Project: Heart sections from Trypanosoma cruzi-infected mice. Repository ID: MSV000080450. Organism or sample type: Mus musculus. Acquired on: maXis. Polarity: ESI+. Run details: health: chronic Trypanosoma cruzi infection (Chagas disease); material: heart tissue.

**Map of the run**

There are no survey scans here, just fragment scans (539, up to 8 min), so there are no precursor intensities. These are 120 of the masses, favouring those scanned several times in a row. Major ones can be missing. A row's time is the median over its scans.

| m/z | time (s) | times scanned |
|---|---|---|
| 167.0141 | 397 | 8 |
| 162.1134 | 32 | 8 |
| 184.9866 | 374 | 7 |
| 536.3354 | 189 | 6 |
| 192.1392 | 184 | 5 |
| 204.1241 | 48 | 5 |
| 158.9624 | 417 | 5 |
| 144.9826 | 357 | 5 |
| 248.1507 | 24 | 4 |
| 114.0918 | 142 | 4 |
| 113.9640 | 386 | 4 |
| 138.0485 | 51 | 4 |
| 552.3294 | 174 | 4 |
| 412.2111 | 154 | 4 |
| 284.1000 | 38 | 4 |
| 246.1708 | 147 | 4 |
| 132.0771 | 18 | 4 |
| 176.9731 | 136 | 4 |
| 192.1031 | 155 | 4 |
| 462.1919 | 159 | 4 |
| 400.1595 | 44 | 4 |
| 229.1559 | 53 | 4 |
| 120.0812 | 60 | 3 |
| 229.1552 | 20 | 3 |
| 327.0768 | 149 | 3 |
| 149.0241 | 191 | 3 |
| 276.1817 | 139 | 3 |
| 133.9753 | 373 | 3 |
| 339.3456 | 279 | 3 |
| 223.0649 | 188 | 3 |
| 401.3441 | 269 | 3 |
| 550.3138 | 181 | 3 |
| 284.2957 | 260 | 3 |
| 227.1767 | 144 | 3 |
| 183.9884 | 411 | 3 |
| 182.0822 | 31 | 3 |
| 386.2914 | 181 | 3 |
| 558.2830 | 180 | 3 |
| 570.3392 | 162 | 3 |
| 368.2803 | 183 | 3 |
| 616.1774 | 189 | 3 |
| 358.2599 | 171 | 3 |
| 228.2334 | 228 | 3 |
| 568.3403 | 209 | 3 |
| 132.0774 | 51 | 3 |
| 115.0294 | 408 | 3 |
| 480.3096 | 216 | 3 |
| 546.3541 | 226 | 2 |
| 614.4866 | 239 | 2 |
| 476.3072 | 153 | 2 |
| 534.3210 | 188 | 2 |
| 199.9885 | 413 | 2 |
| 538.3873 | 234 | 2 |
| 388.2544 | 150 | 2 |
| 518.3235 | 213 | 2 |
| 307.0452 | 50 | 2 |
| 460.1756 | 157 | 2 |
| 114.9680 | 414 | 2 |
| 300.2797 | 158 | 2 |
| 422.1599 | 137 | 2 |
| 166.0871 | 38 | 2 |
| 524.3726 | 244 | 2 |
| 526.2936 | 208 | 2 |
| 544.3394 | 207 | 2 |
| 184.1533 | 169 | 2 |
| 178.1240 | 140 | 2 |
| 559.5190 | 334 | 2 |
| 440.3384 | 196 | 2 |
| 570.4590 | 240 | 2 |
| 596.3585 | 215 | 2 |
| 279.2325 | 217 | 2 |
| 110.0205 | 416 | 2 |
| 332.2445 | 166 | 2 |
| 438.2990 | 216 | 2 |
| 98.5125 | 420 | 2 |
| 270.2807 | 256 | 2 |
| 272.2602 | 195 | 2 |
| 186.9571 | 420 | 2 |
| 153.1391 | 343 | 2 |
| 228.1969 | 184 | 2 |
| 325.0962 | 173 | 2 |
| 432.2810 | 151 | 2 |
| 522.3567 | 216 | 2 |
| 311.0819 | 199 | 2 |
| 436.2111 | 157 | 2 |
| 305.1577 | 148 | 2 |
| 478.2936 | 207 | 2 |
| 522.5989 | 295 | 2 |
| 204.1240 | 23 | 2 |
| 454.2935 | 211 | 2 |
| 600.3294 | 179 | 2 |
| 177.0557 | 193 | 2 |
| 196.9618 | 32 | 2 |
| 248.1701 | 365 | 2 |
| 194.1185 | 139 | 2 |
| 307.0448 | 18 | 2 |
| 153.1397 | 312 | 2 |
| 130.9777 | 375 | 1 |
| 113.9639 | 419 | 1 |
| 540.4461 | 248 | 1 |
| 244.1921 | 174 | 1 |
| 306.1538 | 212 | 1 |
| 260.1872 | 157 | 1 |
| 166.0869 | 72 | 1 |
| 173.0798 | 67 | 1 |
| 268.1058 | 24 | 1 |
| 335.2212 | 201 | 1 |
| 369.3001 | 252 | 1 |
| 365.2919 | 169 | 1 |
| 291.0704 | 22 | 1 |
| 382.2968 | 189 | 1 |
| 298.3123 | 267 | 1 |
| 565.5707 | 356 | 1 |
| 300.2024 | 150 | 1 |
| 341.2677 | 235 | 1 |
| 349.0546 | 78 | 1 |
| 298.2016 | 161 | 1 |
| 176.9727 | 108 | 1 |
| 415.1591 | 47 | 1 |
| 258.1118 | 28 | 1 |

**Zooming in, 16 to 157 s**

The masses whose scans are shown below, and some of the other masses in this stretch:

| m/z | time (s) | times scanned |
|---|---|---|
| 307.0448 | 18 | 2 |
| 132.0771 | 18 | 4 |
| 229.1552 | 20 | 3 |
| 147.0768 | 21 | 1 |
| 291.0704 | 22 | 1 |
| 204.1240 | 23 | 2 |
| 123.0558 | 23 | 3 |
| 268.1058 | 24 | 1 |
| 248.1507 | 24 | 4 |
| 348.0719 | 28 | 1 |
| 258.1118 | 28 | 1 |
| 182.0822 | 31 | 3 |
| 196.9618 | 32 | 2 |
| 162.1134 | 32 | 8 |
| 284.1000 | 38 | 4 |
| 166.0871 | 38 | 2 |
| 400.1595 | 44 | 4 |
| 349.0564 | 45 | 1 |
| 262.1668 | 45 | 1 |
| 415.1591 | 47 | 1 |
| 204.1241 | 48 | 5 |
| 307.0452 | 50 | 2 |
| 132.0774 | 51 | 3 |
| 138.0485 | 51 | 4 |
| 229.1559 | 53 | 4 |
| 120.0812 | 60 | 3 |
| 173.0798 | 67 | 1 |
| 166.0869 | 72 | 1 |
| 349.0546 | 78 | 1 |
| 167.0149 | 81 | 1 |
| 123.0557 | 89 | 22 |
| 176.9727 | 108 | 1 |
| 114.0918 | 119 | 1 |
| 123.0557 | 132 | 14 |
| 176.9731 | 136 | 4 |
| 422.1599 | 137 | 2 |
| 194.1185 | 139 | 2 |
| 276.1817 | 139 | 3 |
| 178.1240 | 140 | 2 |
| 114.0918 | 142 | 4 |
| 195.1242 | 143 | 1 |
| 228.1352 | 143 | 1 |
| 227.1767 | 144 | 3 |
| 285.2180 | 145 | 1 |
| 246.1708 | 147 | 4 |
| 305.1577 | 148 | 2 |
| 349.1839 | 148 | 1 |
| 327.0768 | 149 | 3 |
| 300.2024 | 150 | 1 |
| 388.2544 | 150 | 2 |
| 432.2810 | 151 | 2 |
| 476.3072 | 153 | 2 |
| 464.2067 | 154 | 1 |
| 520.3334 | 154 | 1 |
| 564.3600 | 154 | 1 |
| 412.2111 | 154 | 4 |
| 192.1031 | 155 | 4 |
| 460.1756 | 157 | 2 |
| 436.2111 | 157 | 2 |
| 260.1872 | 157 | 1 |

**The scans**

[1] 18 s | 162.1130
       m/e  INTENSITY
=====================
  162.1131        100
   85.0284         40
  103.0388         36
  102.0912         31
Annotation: The ion is C7H16NO3+. Estimated probability 1.00.
Peak formulas, by exact mass: 85.0284: C4H5O2+; 102.0912: C5H12NO+ (C2H4O2 lost); 103.0388: C4H7O3+ (C3H9N lost); 162.1131: C7H16NO3+ (precursor)

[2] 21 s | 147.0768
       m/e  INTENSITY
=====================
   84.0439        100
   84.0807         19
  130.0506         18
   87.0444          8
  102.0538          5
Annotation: [M+H]+ of Glutamine (C5H10N2O3); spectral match. N=C(O)CCC(N)C(=O)O No standard was run, so an isomer is possible. Belongs to Organic acids and derivatives / Carboxylic acids and derivatives.
Peak formulas, by exact mass: 84.0439: C4H6NO+ (CH5NO2 lost); 102.0538: C4H8NO2+ (CH3NO lost); 130.0506: C5H8NO3+ (NH3 lost)

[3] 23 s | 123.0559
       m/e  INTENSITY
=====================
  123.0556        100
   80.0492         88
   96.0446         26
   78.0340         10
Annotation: The ion is C6H7N2O+. Estimated probability 1.00. Likely class: Pyridines and derivatives.
Peak formulas, by exact mass: 78.0340: C5H4N+ (CH3NO lost); 80.0492: C5H6N+ (HNCO lost); 96.0446: C5H6NO+ (HCN lost); 123.0556: C6H7N2O+ (precursor)

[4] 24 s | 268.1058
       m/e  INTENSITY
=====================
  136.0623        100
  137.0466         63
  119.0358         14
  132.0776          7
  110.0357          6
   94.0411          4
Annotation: C10H13N5O4, seen as [M+H]+. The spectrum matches Adenosine, Nc1ncnc2c1ncn2C1OC(CO)C(O)C1O (MSI level 2). Isomers are not excluded.
Peak formulas, by exact mass: 94.0411: C4H4N3+; 119.0358: C5H3N4+; 136.0623: C5H6N5+ protonated adenine; 137.0466: C5H5N4O+

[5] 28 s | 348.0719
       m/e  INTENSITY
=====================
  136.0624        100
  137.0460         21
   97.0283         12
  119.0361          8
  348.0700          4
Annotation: adenosine 5'-monophosphate, C10H14N5O7P, [M+H]+, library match (level 2). SMILES Nc1ncnc2c1ncn2C1OC(COP(=O)(O)O)C(O)C1O Ambiguous: 3'-AMP (Nc1ncnc2c1ncn2C1OC(CO)C(OP(=O)(O)O)C1O) fits too. Class: Nucleosides, nucleotides, and analogues > Purine nucleotides.
Peak formulas, by exact mass: 97.0283: C5H5O2+; 348.0700: C10H15N5O7P+ (precursor)

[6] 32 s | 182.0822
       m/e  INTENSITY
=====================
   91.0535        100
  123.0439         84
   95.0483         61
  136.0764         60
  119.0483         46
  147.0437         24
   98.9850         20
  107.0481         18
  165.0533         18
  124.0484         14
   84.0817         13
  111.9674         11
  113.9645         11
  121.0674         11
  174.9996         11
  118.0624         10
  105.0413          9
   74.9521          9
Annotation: [M+H]+ of C9H11NO3. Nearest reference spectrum Tyrosine, NC(Cc1ccc(O)cc1)C(=O)O; the fit is partial, so an isomer is as likely.
Peak formulas, by exact mass: 91.0535: C7H7+ (C2H5NO3 lost); 95.0483: C6H7O+ (C3H5NO2 lost); 107.0481: C7H7O+ (C2H5NO2 lost); 119.0483: C8H7O+ (CH5NO2 lost); 123.0439: C7H7O2+ (C2H5NO lost); 136.0764: C8H10NO+ (CH2O2 lost); 147.0437: C9H7O2+ (H2O + NH3 lost)

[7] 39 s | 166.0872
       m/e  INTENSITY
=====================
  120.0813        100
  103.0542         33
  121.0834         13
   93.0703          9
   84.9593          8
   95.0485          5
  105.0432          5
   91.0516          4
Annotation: Level 2: Phenylalanine | C9H11NO2 | [M+H]+ | c1ccccc1CC(N)C(=O)O. Compound class: Organic acids and derivatives > Carboxylic acids and derivatives.
Peak formulas, by exact mass: 93.0703: C7H9+ (C2H3NO2 lost); 95.0485: C6H7O+ (C3H5NO lost); 103.0542: C8H7+ (CH5NO2 lost); 120.0813: C8H10N+ phenylalanine immonium

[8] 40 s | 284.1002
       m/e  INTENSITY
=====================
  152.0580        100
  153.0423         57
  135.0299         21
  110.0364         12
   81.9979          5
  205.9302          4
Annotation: C10H14N5O5+; most likely C10H13N5O5 as [M+H]+. No structure assigned. Estimated probability 0.95. Likely class: Purine nucleosides.
Peak formulas, by exact mass: 152.0580: C5H6N5O+
Structure candidates for C10H13N5O5 [M+H]+, most likely first: 0.41 Guanosine, Nc1nc2c(ncn2C2OC(CO)C(O)C2O)c(=O)[nH]1; 0.59 other

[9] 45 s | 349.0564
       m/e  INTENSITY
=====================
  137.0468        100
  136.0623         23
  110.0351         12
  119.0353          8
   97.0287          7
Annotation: C10H13N4O8P, seen as [M+H]+. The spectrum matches Inosine-5'-monophosphate, C(OP(=O)(O)O)C1OC(n2cnc3c(=O)[nH]cnc32)C(O)C1O (MSI level 2). A positional isomer or stereoisomer could give the same spectrum.
Peak formulas, by exact mass: 97.0287: C5H5O2+; 110.0351: C4H4N3O+

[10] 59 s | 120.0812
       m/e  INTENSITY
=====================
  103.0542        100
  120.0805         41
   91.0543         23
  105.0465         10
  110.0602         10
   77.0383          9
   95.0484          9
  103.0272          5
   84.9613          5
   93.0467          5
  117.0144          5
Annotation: The ion is C8H10N+. Estimated probability 1.00.
Peak formulas, by exact mass: 77.0383: C6H5+ (C2H5N lost); 91.0543: C7H7+ (CH3N lost); 103.0542: C8H7+ (NH3 lost); 120.0805: C8H10N+ (precursor)

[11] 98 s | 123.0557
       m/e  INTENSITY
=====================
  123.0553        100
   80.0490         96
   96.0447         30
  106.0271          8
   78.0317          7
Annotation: [M+H]+ of C6H6N2O: Nicotinamide, NC(=O)c1cccnc1. Estimated probability 0.90. Likely class: Pyridines and derivatives.
Peak formulas, by exact mass: 80.0490: C5H6N+ (HNCO lost); 96.0447: C5H6NO+ (HCN lost); 123.0553: C6H7N2O+ (precursor)
Structure candidates for C6H6N2O [M+H]+, most likely first: 0.90 Nicotinamide, NC(=O)c1cccnc1; 0.10 other

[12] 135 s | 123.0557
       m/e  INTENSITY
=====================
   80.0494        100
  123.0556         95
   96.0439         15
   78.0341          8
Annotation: The ion is C6H7N2O+. Estimated probability 1.00. Likely class: Pyridines and derivatives. Possibly formed in the source.
Peak formulas, by exact mass: 78.0341: C5H4N+ (CH3NO lost); 80.0494: C5H6N+ (HNCO lost); 96.0439: C5H6NO+ (HCN lost); 123.0556: C6H7N2O+ (precursor)

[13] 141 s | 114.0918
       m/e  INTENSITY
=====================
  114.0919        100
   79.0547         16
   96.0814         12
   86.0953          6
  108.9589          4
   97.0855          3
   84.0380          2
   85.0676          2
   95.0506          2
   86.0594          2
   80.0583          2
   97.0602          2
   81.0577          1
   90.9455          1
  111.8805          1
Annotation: C6H12NO+; most likely C6H11NO as [M+H]+. No structure assigned. A better scan would help confirm this. Estimated probability 0.91.
Peak formulas, by exact mass: 79.0547: C6H7+ (H2O + NH3 lost); 86.0594: C4H8NO+ (C2H4 lost); 86.0953: C5H12N+ (CO lost); 96.0814: C6H10N+ (H2O lost); 114.0919: C6H12NO+ (precursor)

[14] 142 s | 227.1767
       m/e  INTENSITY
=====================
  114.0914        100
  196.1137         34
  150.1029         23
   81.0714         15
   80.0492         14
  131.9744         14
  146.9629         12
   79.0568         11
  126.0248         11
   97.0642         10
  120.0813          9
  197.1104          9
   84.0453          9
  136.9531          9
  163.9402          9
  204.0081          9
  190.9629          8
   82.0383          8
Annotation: Appears at about the same time as scan 13, and the two masses fit one molecule, C6H11NO, as [M+H]+ there and [2M+H]+ here. Tentatively Caprolactam, OC1=NCCCCC1 (C6H11NO, [2M+H]+). Another ion of the same compound would help confirm this. Estimated probability 0.55.
Peak formulas, by exact mass: 80.0492: C5H6N+; 81.0714: C6H9+; 84.0453: C4H6NO+; 97.0642: C6H9O+; 114.0914: C6H12NO+; 120.0813: C8H10N+

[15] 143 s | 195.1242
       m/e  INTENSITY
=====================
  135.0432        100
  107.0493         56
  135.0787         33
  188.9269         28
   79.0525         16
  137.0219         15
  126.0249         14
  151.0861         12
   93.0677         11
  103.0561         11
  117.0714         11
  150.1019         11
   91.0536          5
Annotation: Mass differences fit CH3NO to 150.1019. Ranked ion formulas (unconfirmed): C9H15N4O+, score 0.22.

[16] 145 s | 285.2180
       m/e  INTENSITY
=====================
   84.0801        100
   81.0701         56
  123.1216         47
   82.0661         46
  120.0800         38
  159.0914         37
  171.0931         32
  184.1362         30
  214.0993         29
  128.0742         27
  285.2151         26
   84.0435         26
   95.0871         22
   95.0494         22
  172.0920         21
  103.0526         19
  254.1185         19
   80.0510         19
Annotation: Small ions: 95.0871 C7H11+, 84.0801 C5H10N+, 82.0661 C5H8N+, 81.0701 C6H9+, 80.0510 C5H6N+. Often a marker: 84.0801 (lysine or pipecolate immonium); isomers are possible.

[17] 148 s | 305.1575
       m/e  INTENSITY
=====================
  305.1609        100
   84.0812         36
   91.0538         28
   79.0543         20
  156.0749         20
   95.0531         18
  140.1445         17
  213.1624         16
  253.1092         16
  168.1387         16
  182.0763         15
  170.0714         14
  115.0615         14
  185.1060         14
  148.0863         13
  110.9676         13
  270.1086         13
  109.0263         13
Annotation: Small ions: 140.1445 C9H18N+, 84.0812 C5H10N+, 79.0543 C6H7+. Often a marker: 84.0812 (lysine or pipecolate immonium); isomers are possible.

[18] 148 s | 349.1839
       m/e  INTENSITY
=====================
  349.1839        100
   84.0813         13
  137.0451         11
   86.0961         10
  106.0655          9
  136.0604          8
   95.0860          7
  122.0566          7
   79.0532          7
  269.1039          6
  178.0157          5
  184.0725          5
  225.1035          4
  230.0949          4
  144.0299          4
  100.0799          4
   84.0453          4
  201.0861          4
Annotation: Small ions: 106.0655 C7H8N+, 95.0860 C7H11+, 86.0961 C5H12N+, 84.0813 C5H10N+, 84.0453 C4H6NO+. Often a marker: 84.0813 (lysine or pipecolate immonium), 84.0453 (glutamate or glutamine fragment); isomers are possible.

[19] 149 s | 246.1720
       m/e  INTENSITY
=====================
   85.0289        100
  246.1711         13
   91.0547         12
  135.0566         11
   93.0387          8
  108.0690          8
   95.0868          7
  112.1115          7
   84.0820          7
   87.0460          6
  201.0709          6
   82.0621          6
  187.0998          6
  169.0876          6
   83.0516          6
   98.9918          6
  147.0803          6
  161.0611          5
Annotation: Ion formula probably C12H24NO4+. Estimated probability 0.90.
Peak formulas, by exact mass: 84.0820: C5H10N+; 85.0289: C4H5O2+; 91.0547: C7H7+; 95.0868: C7H11+; 112.1115: C7H14N+; 147.0803: C10H11O+; 169.0876: C9H13O3+; 246.1711: C12H24NO4+ (precursor)

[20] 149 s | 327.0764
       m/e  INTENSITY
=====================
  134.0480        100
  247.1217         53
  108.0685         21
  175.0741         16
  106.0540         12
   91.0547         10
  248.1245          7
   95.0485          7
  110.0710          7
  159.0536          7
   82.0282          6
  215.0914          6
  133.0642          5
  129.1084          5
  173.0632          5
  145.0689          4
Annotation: Small ions: 91.0547 C7H7+. Ranked ion formulas (unconfirmed): C12H15N4O5S+, score 0.36.

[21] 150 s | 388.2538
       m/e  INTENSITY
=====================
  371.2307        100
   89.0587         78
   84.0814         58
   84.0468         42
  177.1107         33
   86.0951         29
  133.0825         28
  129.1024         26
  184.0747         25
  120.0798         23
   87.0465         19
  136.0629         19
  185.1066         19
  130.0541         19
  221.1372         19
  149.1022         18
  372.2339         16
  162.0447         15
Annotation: Ion formula probably C16H38NO9+. A better scan would help confirm this.

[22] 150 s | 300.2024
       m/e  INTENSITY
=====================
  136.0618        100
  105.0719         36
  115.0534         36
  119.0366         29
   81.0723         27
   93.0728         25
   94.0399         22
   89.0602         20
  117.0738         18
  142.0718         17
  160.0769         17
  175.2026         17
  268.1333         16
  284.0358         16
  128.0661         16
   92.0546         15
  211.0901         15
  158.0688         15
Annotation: Small ions: 89.0602 C4H9O2+. Often a marker: 89.0602 (polyethylene glycol unit); isomers are possible.

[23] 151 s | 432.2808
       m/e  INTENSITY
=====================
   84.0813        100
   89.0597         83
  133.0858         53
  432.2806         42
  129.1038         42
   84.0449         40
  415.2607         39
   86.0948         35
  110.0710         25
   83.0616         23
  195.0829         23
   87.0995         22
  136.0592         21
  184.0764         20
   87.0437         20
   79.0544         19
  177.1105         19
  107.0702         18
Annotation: Small ions: 129.1038 C6H13N2O+, 107.0702 C4H11O3+, 89.0597 C4H9O2+, 87.0437 C4H7O2+, 84.0813 C5H10N+, 84.0449 C4H6NO+, 83.0616 C4H7N2+, 79.0544 C6H7+. Often a marker: 89.0597 (polyethylene glycol unit), 84.0813 (lysine or pipecolate immonium), 84.0449 (glutamate or glutamine fragment); isomers are possible.

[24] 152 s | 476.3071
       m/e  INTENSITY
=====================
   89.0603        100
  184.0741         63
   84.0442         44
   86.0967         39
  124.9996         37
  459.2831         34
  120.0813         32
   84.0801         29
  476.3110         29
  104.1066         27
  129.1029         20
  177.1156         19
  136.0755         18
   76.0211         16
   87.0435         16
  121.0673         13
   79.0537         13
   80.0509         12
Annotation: Small ions: 120.0813 C8H10N+, 104.1066 C5H14NO+, 89.0603 C4H9O2+, 87.0435 C4H7O2+, 86.0967 C5H12N+, 84.0801 C5H10N+, 80.0509 C5H6N+. Often a marker: 120.0813 (phenylalanine immonium), 104.1066 (choline), 89.0603 (polyethylene glycol unit); isomers are possible.

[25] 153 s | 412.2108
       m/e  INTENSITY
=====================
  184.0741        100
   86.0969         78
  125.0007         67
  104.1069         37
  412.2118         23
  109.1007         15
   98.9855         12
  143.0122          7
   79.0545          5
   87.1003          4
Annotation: Tentatively the lipid LPC 9:1;O (C17H34NO8P, [M+H]+). Estimated probability 0.51.
Peak formulas, by exact mass: 79.0545: C6H7+; 86.0969: C5H12N+; 98.9855: H4O4P+; 104.1069: C5H14NO+; 109.1007: C8H13+; 125.0007: C2H6O4P+; 184.0741: C5H15NO4P+; 412.2118: C17H35NO8P+ (precursor)

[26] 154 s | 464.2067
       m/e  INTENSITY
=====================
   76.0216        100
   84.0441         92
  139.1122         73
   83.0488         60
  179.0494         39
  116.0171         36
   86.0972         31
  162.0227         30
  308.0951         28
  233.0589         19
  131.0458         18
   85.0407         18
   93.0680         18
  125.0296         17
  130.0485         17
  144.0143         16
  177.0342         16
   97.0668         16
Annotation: C19H34N3O8S+; most likely C19H33N3O8S as [M+H]+. No structure assigned. Estimated probability 0.96. Likely class: Carboxylic acids and derivatives.
Peak formulas, by exact mass: 76.0216: C2H6NS+; 83.0488: C5H7O+; 84.0441: C4H6NO+; 85.0407: C3H5N2O+; 86.0972: C5H12N+; 116.0171: C4H6NOS+; 131.0458: C4H7N2O3+; 139.1122: C9H15O+; 162.0227: C5H8NO3S+

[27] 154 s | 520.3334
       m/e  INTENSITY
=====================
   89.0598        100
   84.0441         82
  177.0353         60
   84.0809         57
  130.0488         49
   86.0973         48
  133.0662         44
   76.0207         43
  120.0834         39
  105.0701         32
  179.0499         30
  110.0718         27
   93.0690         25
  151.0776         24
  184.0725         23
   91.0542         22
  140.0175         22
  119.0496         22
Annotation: Ion formula probably C22H50NO12+. A better scan would help confirm this. Estimated probability 0.76.
Peak formulas, by exact mass: 89.0598: C4H9O2+; 91.0542: C7H7+; 93.0690: C7H9+; 105.0701: C8H9+; 119.0496: C8H7O+; 133.0662: C9H9O+; 179.0499: C13H7O+

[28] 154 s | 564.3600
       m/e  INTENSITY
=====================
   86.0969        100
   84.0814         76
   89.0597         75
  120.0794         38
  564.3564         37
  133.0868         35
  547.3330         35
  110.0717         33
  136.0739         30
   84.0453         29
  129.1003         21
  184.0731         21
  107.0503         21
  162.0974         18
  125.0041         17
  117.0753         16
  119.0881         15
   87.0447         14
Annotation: Ion formula probably C24H54NO13+. Estimated probability 0.58.
Peak formulas, by exact mass: 87.0447: C4H7O2+; 89.0597: C4H9O2+; 107.0503: C7H7O+; 133.0868: C6H13O3+; 547.3330: C24H51O13+ (NH3 lost); 564.3564: C24H54NO13+ (precursor)

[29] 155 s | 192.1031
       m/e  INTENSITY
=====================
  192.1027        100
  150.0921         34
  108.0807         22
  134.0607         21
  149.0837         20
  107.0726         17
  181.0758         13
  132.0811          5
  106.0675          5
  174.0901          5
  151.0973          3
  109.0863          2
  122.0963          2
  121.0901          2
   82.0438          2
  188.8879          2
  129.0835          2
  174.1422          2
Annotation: The ion is C11H14NO2+. Estimated probability 1.00. Likely class: Pyridines and derivatives.
Peak formulas, by exact mass: 108.0807: C7H10N+ (C4H4O2 lost); 122.0963: C8H12N+ (C3H2O2 lost); 132.0811: C9H10N+ (C2H4O2 lost); 134.0607: C8H8NO+ (C3H6O lost); 150.0921: C9H12NO+ (C2H2O lost); 192.1027: C11H14NO2+ (precursor)

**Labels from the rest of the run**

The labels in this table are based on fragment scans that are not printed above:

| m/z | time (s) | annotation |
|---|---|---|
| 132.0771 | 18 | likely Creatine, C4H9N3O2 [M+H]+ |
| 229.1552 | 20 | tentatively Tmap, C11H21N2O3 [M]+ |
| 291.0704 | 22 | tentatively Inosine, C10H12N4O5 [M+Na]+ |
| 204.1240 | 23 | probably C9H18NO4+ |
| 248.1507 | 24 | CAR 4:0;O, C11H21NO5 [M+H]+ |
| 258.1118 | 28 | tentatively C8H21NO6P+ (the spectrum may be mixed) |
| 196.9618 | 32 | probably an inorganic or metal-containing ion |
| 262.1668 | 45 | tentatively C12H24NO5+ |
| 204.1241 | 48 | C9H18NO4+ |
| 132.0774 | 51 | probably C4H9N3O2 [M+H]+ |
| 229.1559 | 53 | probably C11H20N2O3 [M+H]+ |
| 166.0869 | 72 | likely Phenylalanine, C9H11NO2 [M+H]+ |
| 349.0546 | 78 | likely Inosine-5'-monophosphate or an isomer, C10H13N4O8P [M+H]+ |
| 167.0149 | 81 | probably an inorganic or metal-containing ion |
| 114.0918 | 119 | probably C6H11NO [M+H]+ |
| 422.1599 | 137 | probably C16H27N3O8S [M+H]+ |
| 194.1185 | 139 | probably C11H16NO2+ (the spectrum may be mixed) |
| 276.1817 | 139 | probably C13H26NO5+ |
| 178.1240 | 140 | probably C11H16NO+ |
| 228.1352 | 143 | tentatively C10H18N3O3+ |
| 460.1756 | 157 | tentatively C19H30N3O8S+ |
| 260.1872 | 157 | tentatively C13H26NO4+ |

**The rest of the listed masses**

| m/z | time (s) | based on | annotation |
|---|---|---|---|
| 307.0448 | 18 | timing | probably [M+K]+ of the molecule that gives 291.0704 (tentatively Inosine) |
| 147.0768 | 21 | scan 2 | putatively Glutamine, C5H10N2O3 [M+H]+ |
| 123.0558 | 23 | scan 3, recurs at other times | C6H7N2O+ (perhaps background, or a peak's tail) |
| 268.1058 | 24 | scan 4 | putatively Adenosine, C10H13N5O4 [M+H]+ |
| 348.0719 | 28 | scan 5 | putatively adenosine 5'-monophosphate or an isomer, C10H14N5O7P [M+H]+ |
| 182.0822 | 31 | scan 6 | tentatively Tyrosine or an isomer, C9H11NO3 [M+H]+ |
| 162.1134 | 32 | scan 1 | C7H16NO3+ |
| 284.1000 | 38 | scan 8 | probably C10H13N5O5 [M+H]+ |
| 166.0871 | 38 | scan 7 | putatively Phenylalanine, C9H11NO2 [M+H]+ |
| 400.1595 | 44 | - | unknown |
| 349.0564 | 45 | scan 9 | putatively Inosine-5'-monophosphate, C10H13N4O8P [M+H]+ |
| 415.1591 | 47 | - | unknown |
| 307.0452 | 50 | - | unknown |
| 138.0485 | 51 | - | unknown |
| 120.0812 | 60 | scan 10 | C8H10N+ |
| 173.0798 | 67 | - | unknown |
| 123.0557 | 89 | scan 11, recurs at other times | Nicotinamide, C6H6N2O [M+H]+ (perhaps background, or a peak's tail) |
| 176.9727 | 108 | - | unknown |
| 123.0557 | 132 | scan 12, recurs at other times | C6H7N2O+ (perhaps background, or a peak's tail) |
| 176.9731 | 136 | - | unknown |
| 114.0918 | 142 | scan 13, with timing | probably [M+H]+ of the molecule that gives 227.1767 (tentatively Caprolactam), usually a lab contaminant |
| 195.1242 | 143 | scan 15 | unknown |
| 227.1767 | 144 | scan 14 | tentatively Caprolactam, C6H11NO [2M+H]+, usually a lab contaminant |
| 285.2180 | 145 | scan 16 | unknown |
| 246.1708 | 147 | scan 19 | tentatively C12H24NO4+ |
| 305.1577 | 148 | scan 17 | unknown |
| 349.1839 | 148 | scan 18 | unknown |
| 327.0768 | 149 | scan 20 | unknown |
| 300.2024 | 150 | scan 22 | unknown |
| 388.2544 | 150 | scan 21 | tentatively C16H38NO9+, in a PEG-type series, so probably a contaminant |
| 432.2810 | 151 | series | probably a PEG-type polymer or detergent, in a series with steps of C2H4O |
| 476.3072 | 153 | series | probably a PEG-type polymer or detergent, in a series with steps of C2H4O |
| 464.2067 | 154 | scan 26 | probably C19H33N3O8S [M+H]+ |
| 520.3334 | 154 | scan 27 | tentatively C22H50NO12+, in a PEG-type series, so probably a contaminant |
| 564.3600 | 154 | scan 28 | tentatively C24H54NO13+, in a PEG-type series, so probably a contaminant |
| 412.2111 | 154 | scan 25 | tentatively LPC 9:1;O, C17H34NO8P [M+H]+ |
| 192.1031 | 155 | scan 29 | C11H14NO2+ |
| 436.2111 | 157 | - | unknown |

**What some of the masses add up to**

- At 22 s, 2 masses probably come from one molecule, tentatively Inosine (C10H12N4O5): 291.0704 [M+Na]+ and 307.0448 [M+K]+.
- At 144 s, 2 masses probably come from one molecule, tentatively Caprolactam (C6H11NO), usually a lab contaminant: 227.1767 [2M+H]+ and 114.0918 [M+H]+.